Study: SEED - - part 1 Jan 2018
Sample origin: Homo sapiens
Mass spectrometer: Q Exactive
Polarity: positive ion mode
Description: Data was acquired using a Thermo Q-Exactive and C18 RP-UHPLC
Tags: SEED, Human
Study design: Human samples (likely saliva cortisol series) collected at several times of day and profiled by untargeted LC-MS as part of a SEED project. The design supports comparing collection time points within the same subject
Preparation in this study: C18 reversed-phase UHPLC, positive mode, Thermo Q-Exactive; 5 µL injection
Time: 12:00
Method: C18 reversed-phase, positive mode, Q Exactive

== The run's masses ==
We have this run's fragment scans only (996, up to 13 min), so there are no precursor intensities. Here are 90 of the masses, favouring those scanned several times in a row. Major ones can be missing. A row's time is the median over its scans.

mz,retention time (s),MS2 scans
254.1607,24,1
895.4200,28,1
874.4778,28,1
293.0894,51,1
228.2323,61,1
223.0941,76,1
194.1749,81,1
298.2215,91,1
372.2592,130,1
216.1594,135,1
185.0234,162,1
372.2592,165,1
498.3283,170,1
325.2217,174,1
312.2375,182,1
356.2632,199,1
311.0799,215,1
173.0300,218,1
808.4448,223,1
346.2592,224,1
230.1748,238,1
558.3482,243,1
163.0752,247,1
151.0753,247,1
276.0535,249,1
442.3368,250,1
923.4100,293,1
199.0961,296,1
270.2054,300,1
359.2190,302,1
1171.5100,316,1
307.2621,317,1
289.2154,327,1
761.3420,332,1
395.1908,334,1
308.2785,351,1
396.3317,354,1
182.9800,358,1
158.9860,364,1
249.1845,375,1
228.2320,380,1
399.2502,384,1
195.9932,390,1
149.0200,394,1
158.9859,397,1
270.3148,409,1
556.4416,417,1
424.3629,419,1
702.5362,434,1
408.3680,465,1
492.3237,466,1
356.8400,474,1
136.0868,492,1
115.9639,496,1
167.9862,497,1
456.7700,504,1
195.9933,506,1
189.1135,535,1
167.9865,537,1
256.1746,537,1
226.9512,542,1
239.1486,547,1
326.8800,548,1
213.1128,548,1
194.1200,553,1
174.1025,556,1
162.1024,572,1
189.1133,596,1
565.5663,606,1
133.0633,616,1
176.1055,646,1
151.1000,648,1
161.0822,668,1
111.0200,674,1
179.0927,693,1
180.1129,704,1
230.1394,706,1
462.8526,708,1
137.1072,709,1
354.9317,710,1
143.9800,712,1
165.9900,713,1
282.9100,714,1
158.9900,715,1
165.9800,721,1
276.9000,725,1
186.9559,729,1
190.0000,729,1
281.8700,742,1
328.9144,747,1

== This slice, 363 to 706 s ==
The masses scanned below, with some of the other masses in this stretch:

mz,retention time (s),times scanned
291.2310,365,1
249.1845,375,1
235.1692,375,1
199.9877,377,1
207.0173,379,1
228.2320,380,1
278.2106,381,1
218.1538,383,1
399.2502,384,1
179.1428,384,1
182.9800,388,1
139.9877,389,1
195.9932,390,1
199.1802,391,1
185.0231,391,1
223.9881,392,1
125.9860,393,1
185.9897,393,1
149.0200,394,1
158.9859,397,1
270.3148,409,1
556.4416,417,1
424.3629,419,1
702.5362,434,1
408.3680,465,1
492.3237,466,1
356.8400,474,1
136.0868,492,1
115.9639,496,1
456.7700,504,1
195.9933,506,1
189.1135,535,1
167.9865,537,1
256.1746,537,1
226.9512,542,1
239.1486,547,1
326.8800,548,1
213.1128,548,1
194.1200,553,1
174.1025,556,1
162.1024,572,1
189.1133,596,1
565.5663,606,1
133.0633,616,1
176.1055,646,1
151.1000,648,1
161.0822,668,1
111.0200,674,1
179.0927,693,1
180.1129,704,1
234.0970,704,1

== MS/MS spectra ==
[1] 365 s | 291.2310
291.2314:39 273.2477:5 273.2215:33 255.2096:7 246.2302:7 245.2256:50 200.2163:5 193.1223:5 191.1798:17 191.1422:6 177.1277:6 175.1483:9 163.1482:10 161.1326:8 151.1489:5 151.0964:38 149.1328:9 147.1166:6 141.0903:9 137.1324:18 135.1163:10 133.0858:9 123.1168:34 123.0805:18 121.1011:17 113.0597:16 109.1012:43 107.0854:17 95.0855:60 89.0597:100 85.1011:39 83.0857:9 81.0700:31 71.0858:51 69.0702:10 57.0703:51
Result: Ion formula C19H31O2+; adduct and structure open. Estimated probability 0.99.
Peak formulas, by exact mass:
- 57.0703 = C4H9+
- 69.0702 = C5H9+
- 71.0858 = C5H11+
- 81.0700 = C6H9+
- 83.0857 = C6H11+
- 85.1011 = C6H13+
- 95.0855 = C7H11+
- 107.0854 = C8H11+
- 109.1012 = C8H13+
- 113.0597 = C6H9O2+
- 121.1011 = C9H13+
- 123.0805 = C8H11O+
- 123.1168 = C9H15+
- 135.1163 = C10H15+
- 137.1324 = C10H17+
- 141.0903 = C8H13O2+
- 147.1166 = C11H15+
- 149.1328 = C11H17+
- 151.1489 = C11H19+
- 161.1326 = C12H17+
- 163.1482 = C12H19+
- 175.1483 = C13H19+
- 177.1277 = C12H17O+
- 191.1422 = C13H19O+
- 191.1798 = C14H23+
- 193.1223 = C12H17O2+ loss of C7H14
- 245.2256 = C18H29+ loss of CH2O2
- 273.2215 = C19H29O+ loss of H2O
- 291.2314 = precursor

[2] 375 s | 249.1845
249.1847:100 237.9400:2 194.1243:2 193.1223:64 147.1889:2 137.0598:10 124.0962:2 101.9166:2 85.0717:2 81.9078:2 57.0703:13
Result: Likely 3',5'-Bis(tert-butyl)-4'-hydroxyacetophenone, CC(=O)c1cc(C(C)(C)C)c(O)c(C(C)(C)C)c1 (C16H24O2, [M+H]+). Estimated probability 0.75.
Ranked candidates for C16H24O2 [M+H]+:
- 3',5'-Bis(tert-butyl)-4'-hydroxyacetophenone, CC(=O)c1cc(C(C)(C)C)c(O)c(C(C)(C)C)c1: 75%
- 1-(3,5-ditert-butyl-2-hydroxyphenyl)ethanone, CC(=O)c1cc(C(C)(C)C)cc(C(C)(C)C)c1O: 3%
- 7-tert-butyl-2,2,8-trimethyl-3,4-dihydrochromen-6-ol, Cc1c2c(cc(O)c1C(C)(C)C)CCC(C)(C)O2: 3%
- none of these: 19%
Peak formulas, by exact mass:
- 57.0703 = C4H9+ (piece *C(C)(C)C)
- 137.0598 = C8H9O2+
- 193.1223 = C12H17O2+ (piece *c1cc(C(C)=O)cc(C(C)(C)C)c1O)
- 249.1847 = precursor

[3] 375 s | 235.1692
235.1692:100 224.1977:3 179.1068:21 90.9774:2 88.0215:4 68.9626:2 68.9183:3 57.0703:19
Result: Tentatively 3,5-Ditert-butyl-4-hydroxybenzaldehyde, CC(C)(C)c1cc(C=O)cc(C(C)(C)C)c1O (C15H22O2, [M+H]+). Estimated probability 0.67.
Ranked candidates for C15H22O2 [M+H]+:
- 3,5-Ditert-butyl-4-hydroxybenzaldehyde, CC(C)(C)c1cc(C=O)cc(C(C)(C)C)c1O: 67%
- 3,5-Di-tert-butylsalicylaldehyde, CC(C)(C)c1cc(C=O)c(O)c(C(C)(C)C)c1: 19%
- 3,5-Di-tert-butylbenzoic acid, CC(C)(C)c1cc(C(=O)O)cc(C(C)(C)C)c1: 3%
- none of these: 11%
Peak formulas, by exact mass:
- 57.0703 = C4H9+
- 179.1068 = C11H15O2+ loss of C4H8
- 235.1692 = precursor

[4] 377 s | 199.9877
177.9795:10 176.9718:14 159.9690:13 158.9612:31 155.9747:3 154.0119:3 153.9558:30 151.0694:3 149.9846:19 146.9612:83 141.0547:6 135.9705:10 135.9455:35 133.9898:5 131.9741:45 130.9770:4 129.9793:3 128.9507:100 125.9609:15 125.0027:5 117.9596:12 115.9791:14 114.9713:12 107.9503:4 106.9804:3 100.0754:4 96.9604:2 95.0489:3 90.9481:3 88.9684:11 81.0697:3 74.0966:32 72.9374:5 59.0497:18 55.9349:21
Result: Reads as inorganic or metal-containing ion. Estimated probability 0.80.

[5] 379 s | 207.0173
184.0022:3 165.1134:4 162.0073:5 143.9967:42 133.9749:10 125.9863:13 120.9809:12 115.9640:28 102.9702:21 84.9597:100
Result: Reads as inorganic or metal-containing ion. Estimated probability 0.80.

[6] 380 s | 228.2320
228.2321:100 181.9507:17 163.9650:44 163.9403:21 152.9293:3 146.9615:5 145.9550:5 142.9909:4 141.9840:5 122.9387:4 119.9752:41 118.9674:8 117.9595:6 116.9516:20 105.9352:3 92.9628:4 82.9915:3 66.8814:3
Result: Reads as inorganic or metal-containing ion. Estimated probability 0.80.

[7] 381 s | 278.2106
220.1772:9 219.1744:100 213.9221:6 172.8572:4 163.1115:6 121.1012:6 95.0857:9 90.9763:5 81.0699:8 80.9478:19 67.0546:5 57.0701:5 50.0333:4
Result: Ion formula probably C17H28NO2+. Estimated probability 0.52.
Peak formulas, by exact mass:
- 57.0701 = C4H9+
- 67.0546 = C5H7+
- 81.0699 = C6H9+
- 95.0857 = C7H11+
- 121.1012 = C9H13+
- 163.1115 = C11H15O+
- 219.1744 = C15H23O+ loss of C2H5NO

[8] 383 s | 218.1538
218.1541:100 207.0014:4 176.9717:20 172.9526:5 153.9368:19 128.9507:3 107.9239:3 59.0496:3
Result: Reads as inorganic or metal-containing ion. A better scan would help confirm this. Estimated probability 0.78.

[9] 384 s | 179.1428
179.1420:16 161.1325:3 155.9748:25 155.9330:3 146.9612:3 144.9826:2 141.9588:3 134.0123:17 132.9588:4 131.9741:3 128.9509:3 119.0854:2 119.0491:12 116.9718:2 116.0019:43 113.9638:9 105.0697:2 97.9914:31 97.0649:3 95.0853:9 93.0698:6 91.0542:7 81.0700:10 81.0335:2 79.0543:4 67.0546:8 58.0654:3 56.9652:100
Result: Ion formula C12H19O+; adduct and structure open. A better scan would help confirm this. Much of the strong signal is not assigned to this ion.

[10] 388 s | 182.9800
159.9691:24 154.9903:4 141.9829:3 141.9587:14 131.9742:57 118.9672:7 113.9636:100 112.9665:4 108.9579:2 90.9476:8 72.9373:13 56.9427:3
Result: Reads as inorganic or metal-containing ion. Estimated probability 0.80.

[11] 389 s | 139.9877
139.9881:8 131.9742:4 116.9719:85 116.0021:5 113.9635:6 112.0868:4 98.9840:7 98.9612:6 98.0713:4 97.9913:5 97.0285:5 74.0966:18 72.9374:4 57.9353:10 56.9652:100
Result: Reads as inorganic or metal-containing ion. Estimated probability 0.80.

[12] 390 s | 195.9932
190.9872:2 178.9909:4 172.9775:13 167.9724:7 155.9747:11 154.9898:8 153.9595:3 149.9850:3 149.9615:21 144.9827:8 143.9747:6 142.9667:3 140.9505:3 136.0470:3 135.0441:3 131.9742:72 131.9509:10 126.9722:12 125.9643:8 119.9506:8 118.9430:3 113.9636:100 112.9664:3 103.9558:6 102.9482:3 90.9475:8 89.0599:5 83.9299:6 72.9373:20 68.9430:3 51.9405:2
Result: Reads as inorganic or metal-containing ion. Estimated probability 0.80.

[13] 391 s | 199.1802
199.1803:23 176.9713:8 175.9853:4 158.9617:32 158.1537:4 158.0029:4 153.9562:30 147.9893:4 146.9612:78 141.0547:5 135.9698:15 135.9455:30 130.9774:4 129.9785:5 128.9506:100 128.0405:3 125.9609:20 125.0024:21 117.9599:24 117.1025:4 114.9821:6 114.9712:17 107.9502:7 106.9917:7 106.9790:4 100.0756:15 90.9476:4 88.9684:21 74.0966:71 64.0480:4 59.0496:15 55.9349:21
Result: Reads as inorganic or metal-containing ion. A better scan would help confirm this. Estimated probability 0.78.

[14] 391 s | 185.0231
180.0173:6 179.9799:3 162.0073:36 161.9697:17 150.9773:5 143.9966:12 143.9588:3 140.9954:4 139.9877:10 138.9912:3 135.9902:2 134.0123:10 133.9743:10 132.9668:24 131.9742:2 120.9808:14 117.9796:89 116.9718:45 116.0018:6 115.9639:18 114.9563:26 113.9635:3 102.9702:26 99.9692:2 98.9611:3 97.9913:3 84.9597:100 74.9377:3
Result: Reads as inorganic or metal-containing ion. Estimated probability 0.80.

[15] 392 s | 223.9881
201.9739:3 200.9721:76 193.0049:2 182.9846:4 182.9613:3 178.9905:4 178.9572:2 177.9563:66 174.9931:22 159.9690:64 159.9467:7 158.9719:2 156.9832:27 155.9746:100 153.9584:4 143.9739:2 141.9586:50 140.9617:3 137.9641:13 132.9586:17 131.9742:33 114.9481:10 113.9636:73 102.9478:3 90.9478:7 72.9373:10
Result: Reads as inorganic or metal-containing ion. Estimated probability 0.80.

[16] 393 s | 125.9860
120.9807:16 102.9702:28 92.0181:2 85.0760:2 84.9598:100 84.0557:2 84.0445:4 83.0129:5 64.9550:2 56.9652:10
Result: Likely calcium adduct ion: CaC3H4NO2+. Estimated probability 0.65.

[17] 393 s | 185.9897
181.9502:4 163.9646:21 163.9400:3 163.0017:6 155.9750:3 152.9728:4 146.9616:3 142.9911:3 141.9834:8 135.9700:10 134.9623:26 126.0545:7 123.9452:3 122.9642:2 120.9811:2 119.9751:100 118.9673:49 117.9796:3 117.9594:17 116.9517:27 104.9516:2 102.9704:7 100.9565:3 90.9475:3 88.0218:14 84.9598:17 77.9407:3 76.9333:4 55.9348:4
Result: Reads as inorganic or metal-containing ion. Estimated probability 0.80.

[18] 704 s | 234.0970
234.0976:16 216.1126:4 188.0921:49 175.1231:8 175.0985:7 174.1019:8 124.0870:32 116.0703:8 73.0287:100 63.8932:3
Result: Ion formula C9H16NO6+; adduct and structure open. Estimated probability 0.99.
Ranked candidates for C9H15NO6 [M+H]+:
- 2-[bis(2-formyloxyethyl)amino]ethyl formate, O=COCCN(CCOC=O)CCOC=O: 42%
- 3-[bis(2-formyloxyethyl)amino]propanoic acid, O=COCCN(CCOC=O)CCC(=O)O: 5%
- 3-[bis(2-carboxyethyl)amino]propanoic acid, O=C(O)CCN(CCC(=O)O)CCC(=O)O: 4%
- none of these: 49%
Peak formulas, by exact mass:
- 73.0287 = C3H5O2+
- 116.0703 = C5H10NO2+
- 188.0921 = C8H14NO4+ loss of CH2O2
- 234.0976 = precursor

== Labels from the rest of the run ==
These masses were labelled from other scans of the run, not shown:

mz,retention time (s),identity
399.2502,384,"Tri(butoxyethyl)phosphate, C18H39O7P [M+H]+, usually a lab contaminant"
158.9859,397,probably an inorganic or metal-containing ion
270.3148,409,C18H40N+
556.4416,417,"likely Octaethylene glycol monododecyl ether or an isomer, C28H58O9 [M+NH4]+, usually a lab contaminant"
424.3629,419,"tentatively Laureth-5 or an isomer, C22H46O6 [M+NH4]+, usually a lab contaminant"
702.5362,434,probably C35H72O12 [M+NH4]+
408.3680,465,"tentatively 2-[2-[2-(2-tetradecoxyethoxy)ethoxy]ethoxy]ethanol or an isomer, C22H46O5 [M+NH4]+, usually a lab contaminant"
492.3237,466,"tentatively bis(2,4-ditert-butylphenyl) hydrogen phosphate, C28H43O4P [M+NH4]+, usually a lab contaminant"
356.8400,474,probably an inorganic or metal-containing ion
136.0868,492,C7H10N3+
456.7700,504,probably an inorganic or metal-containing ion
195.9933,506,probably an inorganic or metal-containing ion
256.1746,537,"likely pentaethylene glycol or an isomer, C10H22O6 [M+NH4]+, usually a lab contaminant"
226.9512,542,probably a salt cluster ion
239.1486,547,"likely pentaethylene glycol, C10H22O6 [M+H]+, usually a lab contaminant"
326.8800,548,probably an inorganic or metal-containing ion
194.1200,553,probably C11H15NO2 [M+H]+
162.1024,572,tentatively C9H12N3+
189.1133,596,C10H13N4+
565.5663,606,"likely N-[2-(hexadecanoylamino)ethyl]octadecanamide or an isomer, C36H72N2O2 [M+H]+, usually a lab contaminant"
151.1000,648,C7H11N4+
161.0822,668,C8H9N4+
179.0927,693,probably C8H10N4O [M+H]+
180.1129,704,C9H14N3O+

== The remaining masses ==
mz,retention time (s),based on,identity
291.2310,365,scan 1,C19H31O2+
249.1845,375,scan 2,"likely 3',5'-Bis(tert-butyl)-4'-hydroxyacetophenone, C16H24O2 [M+H]+, usually a lab contaminant"
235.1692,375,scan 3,"tentatively 3,5-Ditert-butyl-4-hydroxybenzaldehyde, C15H22O2 [M+H]+, usually a lab contaminant"
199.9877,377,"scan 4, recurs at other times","probably an inorganic or metal-containing ion (perhaps background, or a peak's tail)"
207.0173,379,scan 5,probably an inorganic or metal-containing ion
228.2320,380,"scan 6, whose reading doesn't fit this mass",no label
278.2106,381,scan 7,tentatively C17H28NO2+
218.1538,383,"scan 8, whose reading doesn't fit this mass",no label
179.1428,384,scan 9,probably C12H19O+ (the spectrum may be mixed)
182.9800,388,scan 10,probably an inorganic or metal-containing ion
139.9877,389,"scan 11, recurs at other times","probably an inorganic or metal-containing ion (perhaps background, or a peak's tail)"
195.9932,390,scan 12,probably an inorganic or metal-containing ion
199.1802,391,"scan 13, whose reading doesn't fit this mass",no label
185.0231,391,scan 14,probably an inorganic or metal-containing ion
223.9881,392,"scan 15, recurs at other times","probably an inorganic or metal-containing ion (perhaps background, or a peak's tail)"
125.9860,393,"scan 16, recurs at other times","probably a calcium adduct ion (perhaps background, or a peak's tail)"
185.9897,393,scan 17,probably an inorganic or metal-containing ion
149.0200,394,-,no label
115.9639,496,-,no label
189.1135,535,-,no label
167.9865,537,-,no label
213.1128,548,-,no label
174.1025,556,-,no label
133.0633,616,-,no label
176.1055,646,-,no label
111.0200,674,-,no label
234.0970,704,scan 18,C9H16NO6+